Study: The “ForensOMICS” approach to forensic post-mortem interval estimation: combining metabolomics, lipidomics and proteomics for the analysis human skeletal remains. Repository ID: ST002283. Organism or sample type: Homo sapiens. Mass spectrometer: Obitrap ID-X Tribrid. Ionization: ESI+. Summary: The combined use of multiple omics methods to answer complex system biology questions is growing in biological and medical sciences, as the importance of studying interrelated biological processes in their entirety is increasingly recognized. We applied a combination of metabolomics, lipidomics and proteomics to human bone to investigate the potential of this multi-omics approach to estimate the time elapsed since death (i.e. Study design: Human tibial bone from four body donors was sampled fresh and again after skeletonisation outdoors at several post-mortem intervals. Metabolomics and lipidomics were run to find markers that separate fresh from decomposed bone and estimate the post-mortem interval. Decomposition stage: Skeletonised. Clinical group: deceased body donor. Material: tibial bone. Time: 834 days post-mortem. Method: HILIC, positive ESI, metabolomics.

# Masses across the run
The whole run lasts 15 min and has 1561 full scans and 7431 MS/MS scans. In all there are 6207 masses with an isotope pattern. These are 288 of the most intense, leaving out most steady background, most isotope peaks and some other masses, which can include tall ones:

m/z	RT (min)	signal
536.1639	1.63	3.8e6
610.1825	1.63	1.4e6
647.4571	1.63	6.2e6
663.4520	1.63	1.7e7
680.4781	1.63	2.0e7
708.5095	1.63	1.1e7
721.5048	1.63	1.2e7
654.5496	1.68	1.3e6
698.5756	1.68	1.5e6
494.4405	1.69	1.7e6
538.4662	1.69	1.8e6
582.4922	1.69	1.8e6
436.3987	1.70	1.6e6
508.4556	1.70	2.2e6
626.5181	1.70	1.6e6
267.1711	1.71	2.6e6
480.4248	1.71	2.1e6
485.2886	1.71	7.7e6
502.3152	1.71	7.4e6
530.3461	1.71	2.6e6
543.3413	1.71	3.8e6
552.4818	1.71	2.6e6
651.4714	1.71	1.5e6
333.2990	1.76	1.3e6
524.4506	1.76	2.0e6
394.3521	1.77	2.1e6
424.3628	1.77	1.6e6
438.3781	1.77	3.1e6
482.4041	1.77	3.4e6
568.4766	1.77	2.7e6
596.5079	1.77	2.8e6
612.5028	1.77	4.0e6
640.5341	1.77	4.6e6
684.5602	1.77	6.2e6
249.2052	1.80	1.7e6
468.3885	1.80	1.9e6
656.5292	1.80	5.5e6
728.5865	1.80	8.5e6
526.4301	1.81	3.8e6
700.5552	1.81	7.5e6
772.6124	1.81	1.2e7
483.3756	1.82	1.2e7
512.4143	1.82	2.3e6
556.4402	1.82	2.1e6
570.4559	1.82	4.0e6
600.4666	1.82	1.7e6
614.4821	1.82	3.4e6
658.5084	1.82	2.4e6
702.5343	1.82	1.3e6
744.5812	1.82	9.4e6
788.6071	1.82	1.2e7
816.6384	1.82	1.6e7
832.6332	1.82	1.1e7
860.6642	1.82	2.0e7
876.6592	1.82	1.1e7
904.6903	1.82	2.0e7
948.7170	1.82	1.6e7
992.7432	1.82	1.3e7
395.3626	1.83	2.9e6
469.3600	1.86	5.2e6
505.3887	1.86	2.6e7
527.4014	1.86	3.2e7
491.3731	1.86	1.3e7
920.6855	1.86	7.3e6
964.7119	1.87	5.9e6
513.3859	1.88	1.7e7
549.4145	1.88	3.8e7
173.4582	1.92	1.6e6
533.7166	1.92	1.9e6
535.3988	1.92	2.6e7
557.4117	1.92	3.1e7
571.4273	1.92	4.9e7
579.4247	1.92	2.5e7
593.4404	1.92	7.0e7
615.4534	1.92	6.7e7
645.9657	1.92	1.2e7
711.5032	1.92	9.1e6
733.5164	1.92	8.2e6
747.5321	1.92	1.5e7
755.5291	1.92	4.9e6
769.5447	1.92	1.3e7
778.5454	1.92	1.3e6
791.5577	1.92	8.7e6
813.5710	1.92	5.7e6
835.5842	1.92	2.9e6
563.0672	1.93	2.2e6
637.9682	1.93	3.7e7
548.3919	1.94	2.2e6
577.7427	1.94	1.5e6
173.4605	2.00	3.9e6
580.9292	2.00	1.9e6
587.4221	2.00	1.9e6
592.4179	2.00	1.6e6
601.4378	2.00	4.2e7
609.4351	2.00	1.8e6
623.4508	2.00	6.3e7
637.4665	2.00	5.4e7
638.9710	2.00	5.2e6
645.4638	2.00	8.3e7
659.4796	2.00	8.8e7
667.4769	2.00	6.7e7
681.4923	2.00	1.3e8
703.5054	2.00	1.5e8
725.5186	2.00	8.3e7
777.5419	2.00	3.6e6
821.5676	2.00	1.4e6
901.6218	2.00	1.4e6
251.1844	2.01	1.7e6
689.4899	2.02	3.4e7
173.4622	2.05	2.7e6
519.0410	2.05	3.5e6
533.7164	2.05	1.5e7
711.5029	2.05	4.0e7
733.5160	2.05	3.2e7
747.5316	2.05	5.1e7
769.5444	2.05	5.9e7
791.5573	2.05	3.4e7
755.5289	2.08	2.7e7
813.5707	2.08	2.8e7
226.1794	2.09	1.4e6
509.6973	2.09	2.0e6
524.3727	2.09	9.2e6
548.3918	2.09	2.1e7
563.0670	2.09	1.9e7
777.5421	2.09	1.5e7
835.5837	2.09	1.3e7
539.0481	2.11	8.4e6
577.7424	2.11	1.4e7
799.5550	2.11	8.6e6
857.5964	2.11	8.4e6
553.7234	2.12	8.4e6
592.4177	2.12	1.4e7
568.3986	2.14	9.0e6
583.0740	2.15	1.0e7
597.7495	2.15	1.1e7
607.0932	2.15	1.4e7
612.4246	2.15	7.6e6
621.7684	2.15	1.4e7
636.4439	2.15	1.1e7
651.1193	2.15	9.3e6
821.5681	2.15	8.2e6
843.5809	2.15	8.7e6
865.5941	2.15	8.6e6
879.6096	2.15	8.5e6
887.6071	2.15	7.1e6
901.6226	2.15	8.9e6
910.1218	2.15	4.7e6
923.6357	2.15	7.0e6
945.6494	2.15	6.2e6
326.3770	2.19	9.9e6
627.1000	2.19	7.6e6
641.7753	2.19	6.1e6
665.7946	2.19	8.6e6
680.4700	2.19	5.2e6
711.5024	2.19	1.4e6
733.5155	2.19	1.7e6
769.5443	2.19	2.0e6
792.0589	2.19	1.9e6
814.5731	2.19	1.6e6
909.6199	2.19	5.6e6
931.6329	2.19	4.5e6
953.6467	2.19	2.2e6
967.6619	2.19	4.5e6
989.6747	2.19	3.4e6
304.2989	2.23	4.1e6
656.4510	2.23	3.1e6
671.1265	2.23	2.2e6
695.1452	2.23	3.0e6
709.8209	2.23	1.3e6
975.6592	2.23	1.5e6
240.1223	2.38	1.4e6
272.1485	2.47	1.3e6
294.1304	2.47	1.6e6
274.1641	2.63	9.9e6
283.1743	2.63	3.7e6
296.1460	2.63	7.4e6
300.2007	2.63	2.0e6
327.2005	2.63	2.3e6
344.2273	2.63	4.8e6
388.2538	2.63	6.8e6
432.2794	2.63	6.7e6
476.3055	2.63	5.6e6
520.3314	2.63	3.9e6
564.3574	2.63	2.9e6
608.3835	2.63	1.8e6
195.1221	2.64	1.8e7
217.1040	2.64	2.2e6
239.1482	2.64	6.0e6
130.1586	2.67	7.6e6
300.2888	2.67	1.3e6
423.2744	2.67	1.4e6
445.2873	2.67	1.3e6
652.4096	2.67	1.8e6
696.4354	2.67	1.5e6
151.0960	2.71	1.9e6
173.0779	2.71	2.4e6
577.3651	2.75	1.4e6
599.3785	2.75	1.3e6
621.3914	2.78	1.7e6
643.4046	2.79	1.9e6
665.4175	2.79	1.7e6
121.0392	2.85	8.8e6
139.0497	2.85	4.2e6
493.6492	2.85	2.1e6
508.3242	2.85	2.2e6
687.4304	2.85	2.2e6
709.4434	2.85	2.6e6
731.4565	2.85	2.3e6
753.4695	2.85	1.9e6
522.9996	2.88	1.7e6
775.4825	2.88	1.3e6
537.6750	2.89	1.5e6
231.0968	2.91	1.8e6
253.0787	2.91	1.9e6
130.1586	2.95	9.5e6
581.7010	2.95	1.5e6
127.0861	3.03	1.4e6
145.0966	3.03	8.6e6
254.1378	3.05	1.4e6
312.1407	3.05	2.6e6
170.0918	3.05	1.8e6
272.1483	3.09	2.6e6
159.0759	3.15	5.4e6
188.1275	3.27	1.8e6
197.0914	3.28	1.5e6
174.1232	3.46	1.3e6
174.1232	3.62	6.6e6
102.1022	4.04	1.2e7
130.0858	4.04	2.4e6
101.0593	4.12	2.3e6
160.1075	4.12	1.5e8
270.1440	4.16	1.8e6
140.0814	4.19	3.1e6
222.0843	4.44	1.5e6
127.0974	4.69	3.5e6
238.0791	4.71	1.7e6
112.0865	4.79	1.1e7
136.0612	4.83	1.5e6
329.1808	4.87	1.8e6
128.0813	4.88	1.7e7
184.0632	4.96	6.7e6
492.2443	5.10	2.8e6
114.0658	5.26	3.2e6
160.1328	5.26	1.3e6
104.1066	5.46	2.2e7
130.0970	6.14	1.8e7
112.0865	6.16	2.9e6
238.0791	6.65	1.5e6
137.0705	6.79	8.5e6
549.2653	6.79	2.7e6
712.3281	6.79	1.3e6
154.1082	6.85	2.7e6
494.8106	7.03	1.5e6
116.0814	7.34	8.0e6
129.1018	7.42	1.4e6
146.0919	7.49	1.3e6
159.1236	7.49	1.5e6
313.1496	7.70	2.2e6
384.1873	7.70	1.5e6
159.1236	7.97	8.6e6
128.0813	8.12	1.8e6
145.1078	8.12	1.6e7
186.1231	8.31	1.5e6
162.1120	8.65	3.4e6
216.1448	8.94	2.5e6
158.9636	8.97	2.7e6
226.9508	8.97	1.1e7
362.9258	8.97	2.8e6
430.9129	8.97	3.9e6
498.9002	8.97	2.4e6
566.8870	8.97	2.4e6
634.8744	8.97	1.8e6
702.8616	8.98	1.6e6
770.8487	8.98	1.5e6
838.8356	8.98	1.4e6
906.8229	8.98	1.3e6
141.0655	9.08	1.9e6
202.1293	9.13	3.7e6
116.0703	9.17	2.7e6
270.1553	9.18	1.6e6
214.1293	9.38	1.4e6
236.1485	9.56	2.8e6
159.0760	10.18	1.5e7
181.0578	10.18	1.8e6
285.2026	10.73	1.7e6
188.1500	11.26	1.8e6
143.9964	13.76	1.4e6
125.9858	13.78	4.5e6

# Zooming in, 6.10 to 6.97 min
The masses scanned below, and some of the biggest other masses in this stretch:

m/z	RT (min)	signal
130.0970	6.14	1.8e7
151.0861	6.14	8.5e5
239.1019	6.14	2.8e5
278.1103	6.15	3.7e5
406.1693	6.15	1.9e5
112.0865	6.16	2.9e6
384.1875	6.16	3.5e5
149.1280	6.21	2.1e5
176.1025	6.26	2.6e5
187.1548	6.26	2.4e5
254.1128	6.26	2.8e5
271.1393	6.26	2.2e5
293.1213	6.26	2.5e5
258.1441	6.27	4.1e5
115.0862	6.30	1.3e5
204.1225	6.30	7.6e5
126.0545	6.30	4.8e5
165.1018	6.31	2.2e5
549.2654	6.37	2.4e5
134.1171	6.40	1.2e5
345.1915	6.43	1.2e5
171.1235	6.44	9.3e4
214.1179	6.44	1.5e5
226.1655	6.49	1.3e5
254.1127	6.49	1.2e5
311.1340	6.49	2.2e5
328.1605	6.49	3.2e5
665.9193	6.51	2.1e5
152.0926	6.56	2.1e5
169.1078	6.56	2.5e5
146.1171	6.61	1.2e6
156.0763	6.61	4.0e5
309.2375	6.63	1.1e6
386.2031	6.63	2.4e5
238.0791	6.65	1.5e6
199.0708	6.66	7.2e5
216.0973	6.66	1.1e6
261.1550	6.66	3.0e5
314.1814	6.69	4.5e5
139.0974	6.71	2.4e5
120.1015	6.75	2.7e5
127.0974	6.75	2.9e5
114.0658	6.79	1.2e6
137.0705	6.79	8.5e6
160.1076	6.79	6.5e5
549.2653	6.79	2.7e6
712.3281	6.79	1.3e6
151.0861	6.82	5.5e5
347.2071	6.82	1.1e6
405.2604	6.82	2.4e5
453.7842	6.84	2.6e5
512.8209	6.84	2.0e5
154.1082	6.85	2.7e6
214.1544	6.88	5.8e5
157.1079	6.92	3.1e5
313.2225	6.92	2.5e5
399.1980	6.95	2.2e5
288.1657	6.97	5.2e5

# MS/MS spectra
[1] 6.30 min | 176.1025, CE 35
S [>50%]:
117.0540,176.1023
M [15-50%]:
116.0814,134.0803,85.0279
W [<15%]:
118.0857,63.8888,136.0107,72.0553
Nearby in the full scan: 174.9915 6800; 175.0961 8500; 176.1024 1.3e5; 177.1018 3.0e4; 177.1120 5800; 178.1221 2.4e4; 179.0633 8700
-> Likely formula C6H13N3O3 ([M+H]+, ion C6H14N3O3+).
Possible structures for C6H13N3O3 [M+H]+ (probability):
- 0.10 COC(=O)C(O)CCN=C(N)N (in silico)
- 0.90 other
Peaks:
- 85.0279 = C4H5O2+
- 116.0814 = C4H10N3O+
- 117.0540 = C5H9O3+
- 118.0857 = C5H12NO2+
- 134.0803 = C5H12NO3+
- 176.1023 = C6H14N3O3+ (precursor)

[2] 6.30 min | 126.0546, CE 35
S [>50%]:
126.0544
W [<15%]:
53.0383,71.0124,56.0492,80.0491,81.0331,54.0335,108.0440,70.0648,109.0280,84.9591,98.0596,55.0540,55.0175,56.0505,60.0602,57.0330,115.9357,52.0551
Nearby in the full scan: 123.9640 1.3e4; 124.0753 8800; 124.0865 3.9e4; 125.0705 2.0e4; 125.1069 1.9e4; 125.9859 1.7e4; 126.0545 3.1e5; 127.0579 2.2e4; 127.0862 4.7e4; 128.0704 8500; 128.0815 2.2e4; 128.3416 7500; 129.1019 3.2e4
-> Ion formula C6H8NO2+; adduct and structure open. May be an in-source fragment.
Peaks:
- 53.0383 = C4H5+
- 54.0335 = C3H4N+
- 55.0175 = C3H3O+
- 55.0540 = C4H7+
- 56.0492 = C3H6N+
- 57.0330 = C3H5O+
- 70.0648 = C4H8N+
- 71.0124 = C3H3O2+
- 80.0491 = C5H6N+
- 81.0331 = C5H5O+
- 98.0596 = C5H8NO+
- 108.0440 = C6H6NO+
- 109.0280 = C6H5O2+
- 126.0544 = C6H8NO2+ (precursor)

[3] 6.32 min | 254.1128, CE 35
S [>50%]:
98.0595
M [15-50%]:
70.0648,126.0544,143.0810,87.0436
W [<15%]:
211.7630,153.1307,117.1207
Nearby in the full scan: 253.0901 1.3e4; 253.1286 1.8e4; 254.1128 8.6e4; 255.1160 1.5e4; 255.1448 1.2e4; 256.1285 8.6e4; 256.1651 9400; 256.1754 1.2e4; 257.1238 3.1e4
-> Ion formula C11H16N3O4+; adduct and structure open. Class: Carboxylic acids and derivatives.
Peaks:
- 70.0648 = C4H8N+
- 87.0436 = C4H7O2+
- 98.0595 = C5H8NO+
- 126.0544 = C6H8NO2+
- 143.0810 = C6H11N2O2+

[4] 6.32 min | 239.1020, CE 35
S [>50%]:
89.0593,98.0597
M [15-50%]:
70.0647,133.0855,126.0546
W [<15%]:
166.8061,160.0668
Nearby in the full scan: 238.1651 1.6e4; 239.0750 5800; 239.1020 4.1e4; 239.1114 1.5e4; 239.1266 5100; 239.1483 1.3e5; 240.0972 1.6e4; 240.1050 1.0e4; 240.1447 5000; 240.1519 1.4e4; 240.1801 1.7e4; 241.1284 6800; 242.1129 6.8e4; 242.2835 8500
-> Ion formula C11H15N2O4+; adduct and structure open. Class: Carboxylic acids and derivatives.
Possible structures for C11H14N2O4 [M+H]+ (probability):
- 0.37 2-[[2-(2-oxopyrrolidin-1-yl)acetyl]amino]pent-4-ynoic acid, C#CCC(NC(=O)CN1CCCC1=O)C(=O)O
- 0.13 C#CCN(CC(=O)O)C(=O)CN1CCCC1=O
- 0.03 Dietziamide C, CC1NC(=O)C(CC2=C(O)C(C)NC2=O)=C1O
- 0.47 other
Peaks:
- 70.0647 = C4H8N+
- 89.0593 = C4H9O2+
- 98.0597 = C5H8NO+
- 126.0546 = C6H8NO2+

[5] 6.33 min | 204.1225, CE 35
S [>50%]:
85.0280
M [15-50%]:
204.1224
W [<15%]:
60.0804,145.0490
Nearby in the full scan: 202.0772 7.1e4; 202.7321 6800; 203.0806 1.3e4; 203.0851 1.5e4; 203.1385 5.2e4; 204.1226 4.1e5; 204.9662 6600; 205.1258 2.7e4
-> [M+H]+, C9H17NO4, CC(=O)OC(CC(=O)[O-])C[N+](C)(C)C, Acetylcarnitine [level 2] Shorthand CAR 2:0. Isomers are not excluded. Compound class: Lipids and lipid-like molecules > Fatty Acyls.
Peaks:
- 60.0804 = C3H10N+ protonated trimethylamine
- 85.0280 = C4H5O2+ acylcarnitine marker
- 145.0490 = C6H9O4+
- 204.1224 = C9H18NO4+ (precursor)

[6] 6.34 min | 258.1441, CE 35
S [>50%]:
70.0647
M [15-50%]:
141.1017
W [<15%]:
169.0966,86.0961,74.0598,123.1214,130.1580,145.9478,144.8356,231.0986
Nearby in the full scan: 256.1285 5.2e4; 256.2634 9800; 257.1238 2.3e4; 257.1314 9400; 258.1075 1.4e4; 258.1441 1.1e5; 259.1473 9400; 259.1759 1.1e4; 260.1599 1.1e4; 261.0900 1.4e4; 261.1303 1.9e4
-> Likely formula C11H19N3O4 ([M+H]+, ion C11H20N3O4+). Class: Carboxylic acids and derivatives.
Possible structures for C11H19N3O4 [M+H]+ (probability):
- 0.46 Pro-Ala-Ala, CC(NC(=O)C(C)NC(=O)C1CCCN1)C(=O)O
- 0.54 other
Peaks:
- 70.0647 = C4H8N+
- 74.0598 = C3H8NO+
- 86.0961 = C5H12N+
- 130.1580 = C8H20N+
- 141.1017 = C7H13N2O+
- 169.0966 = C8H13N2O2+

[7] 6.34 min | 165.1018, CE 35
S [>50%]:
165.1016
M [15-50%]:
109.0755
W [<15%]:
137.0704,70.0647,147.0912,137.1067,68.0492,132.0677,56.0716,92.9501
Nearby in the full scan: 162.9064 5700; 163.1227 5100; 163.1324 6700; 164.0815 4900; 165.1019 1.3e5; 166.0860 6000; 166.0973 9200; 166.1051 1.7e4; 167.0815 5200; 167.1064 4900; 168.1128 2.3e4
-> Likely formula C9H12N2O ([M+H]+, ion C9H13N2O+).
Peaks:
- 68.0492 = C4H6N+
- 70.0647 = C4H8N+
- 109.0755 = C6H9N2+
- 132.0677 = C8H8N2+•
- 137.0704 = C7H9N2O+
- 137.1067 = C8H13N2+
- 147.0912 = C9H11N2+
- 165.1016 = C9H13N2O+ (precursor)

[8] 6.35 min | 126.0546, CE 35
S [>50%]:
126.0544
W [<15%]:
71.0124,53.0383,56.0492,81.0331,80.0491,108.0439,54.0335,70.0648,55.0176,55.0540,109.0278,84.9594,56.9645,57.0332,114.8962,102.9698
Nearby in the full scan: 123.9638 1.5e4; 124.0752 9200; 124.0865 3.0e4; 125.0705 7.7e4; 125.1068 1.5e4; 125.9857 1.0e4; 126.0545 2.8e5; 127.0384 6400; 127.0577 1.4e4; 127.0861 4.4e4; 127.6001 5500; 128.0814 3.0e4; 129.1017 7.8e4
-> Ion formula C6H8NO2+; adduct and structure open. May be an in-source fragment.
Peaks:
- 53.0383 = C4H5+
- 54.0335 = C3H4N+
- 55.0176 = C3H3O+
- 55.0540 = C4H7+
- 56.0492 = C3H6N+
- 57.0332 = C3H5O+
- 70.0648 = C4H8N+
- 71.0124 = C3H3O2+
- 80.0491 = C5H6N+
- 81.0331 = C5H5O+
- 108.0439 = C6H6NO+
- 109.0278 = C6H5O2+
- 126.0544 = C6H8NO2+ (precursor)

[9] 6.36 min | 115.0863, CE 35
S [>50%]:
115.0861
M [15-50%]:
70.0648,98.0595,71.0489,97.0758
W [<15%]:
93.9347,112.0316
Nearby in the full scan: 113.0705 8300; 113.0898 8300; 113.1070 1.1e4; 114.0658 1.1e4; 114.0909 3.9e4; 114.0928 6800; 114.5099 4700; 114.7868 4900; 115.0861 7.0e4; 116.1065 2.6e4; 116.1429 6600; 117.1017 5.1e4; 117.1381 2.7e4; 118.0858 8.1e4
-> Ion formula C5H11N2O+; adduct and structure open.
Peaks:
- 70.0648 = C4H8N+
- 71.0489 = C4H7O+
- 97.0758 = C5H9N2+
- 98.0595 = C5H8NO+
- 115.0861 = C5H11N2O+ (precursor)

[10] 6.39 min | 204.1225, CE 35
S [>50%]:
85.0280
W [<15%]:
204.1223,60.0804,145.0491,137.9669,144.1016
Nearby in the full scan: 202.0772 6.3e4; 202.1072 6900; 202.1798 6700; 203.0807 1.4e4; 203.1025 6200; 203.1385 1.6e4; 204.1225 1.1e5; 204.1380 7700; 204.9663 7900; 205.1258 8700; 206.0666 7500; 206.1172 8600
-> Ion formula C9H18NO4+; adduct and structure open. Class: Carboxylic acids and derivatives.
Peaks:
- 60.0804 = C3H10N+
- 85.0280 = C4H5O2+
- 145.0491 = C6H9O4+
- 204.1223 = C9H18NO4+ (precursor)

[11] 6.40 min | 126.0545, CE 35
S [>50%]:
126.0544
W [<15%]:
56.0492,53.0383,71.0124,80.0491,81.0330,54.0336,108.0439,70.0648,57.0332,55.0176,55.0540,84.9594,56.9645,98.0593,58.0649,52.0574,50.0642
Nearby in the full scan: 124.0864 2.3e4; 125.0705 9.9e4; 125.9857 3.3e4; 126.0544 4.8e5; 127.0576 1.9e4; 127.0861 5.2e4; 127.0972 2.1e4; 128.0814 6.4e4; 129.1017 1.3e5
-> Likely formula C6H7NO2 ([M+H]+, ion C6H8NO2+).
Possible structures for C6H7NO2 [M+H]+ (probability):
- 0.06 2-methyl-4H-1,4-oxazepin-5-one, CC1=CNC(=O)C=CO1
- 0.04 Cc1occc(=O)c1N (in silico)
- 0.03 Cc1c(N)occc1=O (in silico)
- 0.87 other
Peaks:
- 53.0383 = C4H5+
- 54.0336 = C3H4N+
- 55.0176 = C3H3O+
- 55.0540 = C4H7+
- 56.0492 = C3H6N+
- 57.0332 = C3H5O+
- 70.0648 = C4H8N+
- 71.0124 = C3H3O2+
- 80.0491 = C5H6N+
- 81.0330 = C5H5O+
- 98.0593 = C5H8NO+
- 108.0439 = C6H6NO+
- 126.0544 = C6H8NO2+ (precursor)

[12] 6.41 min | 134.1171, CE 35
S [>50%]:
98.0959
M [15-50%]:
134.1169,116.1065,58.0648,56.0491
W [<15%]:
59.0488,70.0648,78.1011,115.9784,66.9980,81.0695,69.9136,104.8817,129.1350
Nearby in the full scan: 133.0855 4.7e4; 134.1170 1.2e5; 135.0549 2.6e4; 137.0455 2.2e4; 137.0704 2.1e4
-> [M+H]+ of C6H15NO2. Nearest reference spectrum Diisopropanolamine, CC(O)CNCC(C)O; the fit is partial, so an isomer is as likely.
Peaks:
- 56.0491 = C3H6N+
- 58.0648 = C3H8N+
- 59.0488 = C3H7O+
- 70.0648 = C4H8N+
- 81.0695 = C6H9+
- 98.0959 = C6H12N+
- 116.1065 = C6H14NO+
- 134.1169 = C6H16NO2+ (precursor)

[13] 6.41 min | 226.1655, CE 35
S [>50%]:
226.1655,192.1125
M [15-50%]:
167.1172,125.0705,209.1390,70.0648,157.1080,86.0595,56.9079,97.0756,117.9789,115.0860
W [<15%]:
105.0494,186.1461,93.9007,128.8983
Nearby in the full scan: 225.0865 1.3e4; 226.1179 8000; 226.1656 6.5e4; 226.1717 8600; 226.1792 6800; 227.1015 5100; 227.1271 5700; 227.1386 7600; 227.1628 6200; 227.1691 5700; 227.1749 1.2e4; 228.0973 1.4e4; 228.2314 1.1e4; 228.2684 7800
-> Best ion formula, uncertain: C10H20N5O+.
Possible structures for C10H19N5O [M+H]+ (probability):
- 0.10 N=C(N)NCCCCNC(=O)C1=NCCC1 (in silico)
- 0.90 other
Peaks:
- 70.0648 = C4H8N+
- 86.0595 = C4H8NO+
- 97.0756 = C5H9N2+
- 115.0860 = C5H11N2O+
- 125.0705 = C6H9N2O+
- 157.1080 = C6H13N4O+
- 167.1172 = C9H15N2O+
- 209.1390 = C10H17N4O+
- 226.1655 = C10H20N5O+ (precursor)

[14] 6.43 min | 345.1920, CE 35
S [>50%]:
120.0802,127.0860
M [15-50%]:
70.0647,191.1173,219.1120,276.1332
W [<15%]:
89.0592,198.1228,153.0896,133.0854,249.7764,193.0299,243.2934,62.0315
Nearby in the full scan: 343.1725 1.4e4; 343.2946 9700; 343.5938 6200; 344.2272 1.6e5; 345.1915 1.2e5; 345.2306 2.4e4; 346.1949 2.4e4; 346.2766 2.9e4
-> Ranked ion formulas (unconfirmed): C18H25N4O3+, score 0.19. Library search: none.

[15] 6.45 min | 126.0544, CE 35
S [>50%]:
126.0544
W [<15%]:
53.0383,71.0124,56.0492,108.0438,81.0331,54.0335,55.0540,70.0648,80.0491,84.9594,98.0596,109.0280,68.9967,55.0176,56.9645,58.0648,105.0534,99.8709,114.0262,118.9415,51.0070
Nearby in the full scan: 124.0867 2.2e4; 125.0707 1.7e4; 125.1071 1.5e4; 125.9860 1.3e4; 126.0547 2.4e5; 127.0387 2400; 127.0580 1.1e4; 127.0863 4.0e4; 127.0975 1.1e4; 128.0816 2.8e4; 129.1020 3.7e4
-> Likely formula C6H7NO2 ([M+H]+, ion C6H8NO2+).
Possible structures for C6H7NO2 [M+H]+ (probability):
- 0.06 2-methyl-4H-1,4-oxazepin-5-one, CC1=CNC(=O)C=CO1
- 0.04 Cc1occc(=O)c1N (in silico)
- 0.03 Cc1c(N)occc1=O (in silico)
- 0.87 other
Peaks:
- 53.0383 = C4H5+
- 54.0335 = C3H4N+
- 55.0176 = C3H3O+
- 55.0540 = C4H7+
- 56.0492 = C3H6N+
- 68.9967 = C3HO2+
- 70.0648 = C4H8N+
- 71.0124 = C3H3O2+
- 80.0491 = C5H6N+
- 81.0331 = C5H5O+
- 98.0596 = C5H8NO+
- 108.0438 = C6H6NO+
- 109.0280 = C6H5O2+
- 126.0544 = C6H8NO2+ (precursor)

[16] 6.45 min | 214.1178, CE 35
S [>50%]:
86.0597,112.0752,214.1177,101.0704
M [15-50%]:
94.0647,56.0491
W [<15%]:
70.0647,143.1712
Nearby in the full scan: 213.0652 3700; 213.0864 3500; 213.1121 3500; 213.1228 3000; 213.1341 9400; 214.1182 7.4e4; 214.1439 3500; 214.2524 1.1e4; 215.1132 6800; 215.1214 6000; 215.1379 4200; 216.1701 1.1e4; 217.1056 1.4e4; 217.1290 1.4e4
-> Best ion formula, uncertain: C9H16N3O3+. Class: Carboxylic acids and derivatives.
Peaks:
- 56.0491 = C3H6N+
- 70.0647 = C4H8N+
- 86.0597 = C4H8NO+
- 94.0647 = C6H8N+
- 101.0704 = C4H9N2O+
- 112.0752 = C6H10NO+
- 214.1177 = C9H16N3O3+ (precursor)

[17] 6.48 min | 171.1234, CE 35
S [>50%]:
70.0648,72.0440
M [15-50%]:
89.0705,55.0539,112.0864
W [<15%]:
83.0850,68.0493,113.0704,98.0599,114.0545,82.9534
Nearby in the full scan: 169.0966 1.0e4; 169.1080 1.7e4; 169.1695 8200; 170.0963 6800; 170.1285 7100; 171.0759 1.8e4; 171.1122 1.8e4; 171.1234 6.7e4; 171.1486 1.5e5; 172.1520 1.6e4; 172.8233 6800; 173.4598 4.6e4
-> Likely formula C7H14N4O ([M+H]+, ion C7H15N4O+). The spectrum may be mixed.
Possible structures for C7H14N4O [M+H]+ (probability):
- 0.14 CC(=O)NC1CCCN1C(=N)N (in silico)
- 0.06 CC(=O)NCCC1CN=C(N)N1
- 0.03 CNC(=O)C1CCCN1C(=N)N (in silico)
- 0.03 N=C(N)N1CCCC1CC(N)=O (in silico)
- 0.74 other
Peaks:
- 55.0539 = C4H7+
- 68.0493 = C4H6N+
- 70.0648 = C4H8N+
- 72.0440 = C3H6NO+
- 89.0705 = C3H9N2O+
- 98.0599 = C5H8NO+
- 112.0864 = C5H10N3+
- 113.0704 = C5H9N2O+

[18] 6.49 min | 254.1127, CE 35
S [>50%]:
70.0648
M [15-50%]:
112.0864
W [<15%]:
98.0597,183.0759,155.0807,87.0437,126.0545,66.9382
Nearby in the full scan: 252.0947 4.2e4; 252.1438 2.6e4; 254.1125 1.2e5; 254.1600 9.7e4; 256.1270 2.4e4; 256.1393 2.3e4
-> Best ion formula, uncertain: C11H16N3O4+.
Peaks:
- 70.0648 = C4H8N+
- 87.0437 = C4H7O2+
- 98.0597 = C5H8NO+
- 112.0864 = C5H10N3+
- 126.0545 = C6H8NO2+
- 155.0807 = C7H11N2O2+
- 183.0759 = C8H11N2O3+

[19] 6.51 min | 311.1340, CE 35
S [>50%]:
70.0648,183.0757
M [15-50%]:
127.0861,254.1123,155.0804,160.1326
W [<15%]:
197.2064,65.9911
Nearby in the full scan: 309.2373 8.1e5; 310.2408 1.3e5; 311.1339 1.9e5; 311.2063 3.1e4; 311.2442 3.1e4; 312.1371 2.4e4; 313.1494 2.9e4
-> Ion formula C13H19N4O5+; adduct and structure open.
Peaks:
- 70.0648 = C4H8N+
- 127.0861 = C6H11N2O+
- 155.0804 = C7H11N2O2+
- 183.0757 = C8H11N2O3+
- 254.1123 = C11H16N3O4+

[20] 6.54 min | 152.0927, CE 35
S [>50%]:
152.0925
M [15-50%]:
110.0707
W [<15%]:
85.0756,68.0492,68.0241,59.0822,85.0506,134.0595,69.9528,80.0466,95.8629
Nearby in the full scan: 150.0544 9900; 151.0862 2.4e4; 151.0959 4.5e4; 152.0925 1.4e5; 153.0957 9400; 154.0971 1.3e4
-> Likely formula C6H9N5 ([M+H]+, ion C6H10N5+).
Possible structures for C6H9N5 [M+H]+ (probability):
- 0.07 6-cyclopropyl-1,3,5-triazine-2,4-diamine, Nc1nc(N)nc(C2CC2)n1
- 0.06 6-prop-1-en-2-yl-1,3,5-triazine-2,4-diamine, C=C(C)c1nc(N)nc(N)n1
- 0.03 N=c1nc(N)nc2n1CCC2 (in silico)
- 0.84 other
Peaks:
- 68.0492 = C4H6N+
- 85.0756 = C4H9N2+
- 110.0707 = C5H8N3+
- 152.0925 = C6H10N5+ (precursor)

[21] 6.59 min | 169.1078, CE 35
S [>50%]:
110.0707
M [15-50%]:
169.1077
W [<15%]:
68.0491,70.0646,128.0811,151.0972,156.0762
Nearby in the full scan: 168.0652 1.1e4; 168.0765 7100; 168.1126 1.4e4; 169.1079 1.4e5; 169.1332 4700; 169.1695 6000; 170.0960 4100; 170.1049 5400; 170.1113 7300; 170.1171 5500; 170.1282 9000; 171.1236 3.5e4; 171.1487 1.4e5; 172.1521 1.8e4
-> Ion formula C7H13N4O+; adduct and structure open.
Peaks:
- 68.0491 = C4H6N+
- 70.0646 = C4H8N+
- 110.0707 = C5H8N3+
- 169.1077 = C7H13N4O+ (precursor)

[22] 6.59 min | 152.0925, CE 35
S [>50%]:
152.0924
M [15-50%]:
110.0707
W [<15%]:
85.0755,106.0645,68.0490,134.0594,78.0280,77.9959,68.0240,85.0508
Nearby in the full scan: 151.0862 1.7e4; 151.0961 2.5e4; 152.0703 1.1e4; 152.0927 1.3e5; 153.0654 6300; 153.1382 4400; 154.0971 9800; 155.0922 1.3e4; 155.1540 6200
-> Likely formula C6H9N5 ([M+H]+, ion C6H10N5+).
Possible structures for C6H9N5 [M+H]+ (probability):
- 0.07 6-cyclopropyl-1,3,5-triazine-2,4-diamine, Nc1nc(N)nc(C2CC2)n1
- 0.06 6-prop-1-en-2-yl-1,3,5-triazine-2,4-diamine, C=C(C)c1nc(N)nc(N)n1
- 0.03 N=c1nc(N)nc2n1CCC2 (in silico)
- 0.84 other
Peaks:
- 68.0490 = C4H6N+
- 85.0755 = C4H9N2+
- 110.0707 = C5H8N3+
- 152.0924 = C6H10N5+ (precursor)

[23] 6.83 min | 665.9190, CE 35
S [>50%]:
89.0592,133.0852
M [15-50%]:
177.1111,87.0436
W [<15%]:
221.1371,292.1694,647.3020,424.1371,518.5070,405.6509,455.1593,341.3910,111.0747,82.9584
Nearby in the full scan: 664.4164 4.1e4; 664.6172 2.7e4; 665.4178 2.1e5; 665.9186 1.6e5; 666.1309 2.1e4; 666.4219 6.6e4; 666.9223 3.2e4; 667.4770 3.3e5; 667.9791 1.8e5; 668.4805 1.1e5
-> Formula: undetermined. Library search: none. The spectrum may be mixed.

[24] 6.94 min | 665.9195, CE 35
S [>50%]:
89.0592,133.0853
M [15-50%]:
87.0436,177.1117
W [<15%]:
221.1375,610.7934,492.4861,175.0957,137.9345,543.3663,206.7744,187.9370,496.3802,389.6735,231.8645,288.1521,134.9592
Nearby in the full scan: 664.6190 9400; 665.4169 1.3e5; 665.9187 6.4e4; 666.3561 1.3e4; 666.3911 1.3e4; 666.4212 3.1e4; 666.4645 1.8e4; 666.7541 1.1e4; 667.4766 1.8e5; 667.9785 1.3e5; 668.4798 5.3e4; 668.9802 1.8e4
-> Formula: undetermined. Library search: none. The spectrum may be mixed.

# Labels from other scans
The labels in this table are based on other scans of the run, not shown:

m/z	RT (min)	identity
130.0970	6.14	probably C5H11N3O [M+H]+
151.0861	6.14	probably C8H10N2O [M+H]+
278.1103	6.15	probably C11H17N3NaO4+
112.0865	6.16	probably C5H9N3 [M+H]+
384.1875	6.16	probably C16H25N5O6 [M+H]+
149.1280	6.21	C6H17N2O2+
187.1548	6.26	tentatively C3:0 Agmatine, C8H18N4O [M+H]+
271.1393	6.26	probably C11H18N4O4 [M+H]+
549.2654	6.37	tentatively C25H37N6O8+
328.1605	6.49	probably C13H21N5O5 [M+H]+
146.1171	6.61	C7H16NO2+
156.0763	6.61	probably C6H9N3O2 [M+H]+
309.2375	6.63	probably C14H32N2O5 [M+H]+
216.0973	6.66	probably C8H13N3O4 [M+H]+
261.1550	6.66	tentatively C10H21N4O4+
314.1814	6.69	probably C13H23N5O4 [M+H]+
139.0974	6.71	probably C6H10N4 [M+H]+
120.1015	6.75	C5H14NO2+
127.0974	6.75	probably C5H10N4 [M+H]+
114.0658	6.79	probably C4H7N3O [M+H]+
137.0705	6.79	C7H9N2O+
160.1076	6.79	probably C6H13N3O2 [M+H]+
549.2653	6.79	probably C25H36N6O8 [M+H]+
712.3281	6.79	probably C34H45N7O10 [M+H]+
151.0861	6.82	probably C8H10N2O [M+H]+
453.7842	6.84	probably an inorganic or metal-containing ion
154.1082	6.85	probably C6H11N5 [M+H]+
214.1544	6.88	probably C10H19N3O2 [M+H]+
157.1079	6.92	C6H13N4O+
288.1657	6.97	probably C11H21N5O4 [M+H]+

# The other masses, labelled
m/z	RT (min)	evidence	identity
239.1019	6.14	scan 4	C11H15N2O4+
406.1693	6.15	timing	probably [M+Na]+ of the molecule that gives 384.1875 (C16H25N5O6)
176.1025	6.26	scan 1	probably C6H13N3O3 [M+H]+
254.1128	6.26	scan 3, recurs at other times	C11H16N3O4+ (perhaps background, or a peak's tail)
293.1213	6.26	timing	probably [M+Na]+ of the molecule that gives 271.1393 (C11H18N4O4)
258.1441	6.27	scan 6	probably C11H19N3O4 [M+H]+
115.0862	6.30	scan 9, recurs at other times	C5H11N2O+ (perhaps background, or a peak's tail)
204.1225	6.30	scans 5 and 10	putatively Acetylcarnitine, C9H17NO4 [M+H]+
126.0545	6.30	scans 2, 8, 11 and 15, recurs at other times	probably C6H7NO2 [M+H]+ (perhaps background, or a peak's tail)
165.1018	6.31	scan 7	probably C9H12N2O [M+H]+
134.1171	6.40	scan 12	tentatively Diisopropanolamine or an isomer, C6H15NO2 [M+H]+, usually a lab contaminant
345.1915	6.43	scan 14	no label
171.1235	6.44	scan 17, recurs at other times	probably C7H14N4O [M+H]+ (the spectrum may be mixed) (perhaps background, or a peak's tail)
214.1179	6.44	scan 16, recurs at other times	tentatively C9H16N3O3+ (perhaps background, or a peak's tail)
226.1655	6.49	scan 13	tentatively C10H20N5O+
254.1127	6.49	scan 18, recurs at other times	tentatively C11H16N3O4+ (perhaps background, or a peak's tail)
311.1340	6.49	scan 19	C13H19N4O5+
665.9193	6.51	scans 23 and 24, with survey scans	probably an isotope peak of 665.4174
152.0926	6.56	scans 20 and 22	probably C6H9N5 [M+H]+
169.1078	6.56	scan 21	C7H13N4O+
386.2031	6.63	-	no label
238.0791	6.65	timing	probably [M+Na]+ of the molecule that gives 216.0973 (C8H13N3O4)
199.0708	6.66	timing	probably [M+H-NH3]+ of the molecule that gives 216.0973 (C8H13N3O4)
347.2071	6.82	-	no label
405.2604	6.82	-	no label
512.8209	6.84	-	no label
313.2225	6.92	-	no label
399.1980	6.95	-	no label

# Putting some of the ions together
- At 6.16 min, 2 masses probably come from one molecule, C16H25N5O6: 384.1875 [M+H]+ and 406.1693 [M+Na]+.
- At 6.26 min, 2 masses probably come from one molecule, C11H18N4O4: 271.1393 [M+H]+ and 293.1213 [M+Na]+.
- At 6.66 min, 3 masses probably come from one molecule, C8H13N3O4: 216.0973 [M+H]+, 238.0791 [M+Na]+ and 199.0708 [M+H-NH3]+.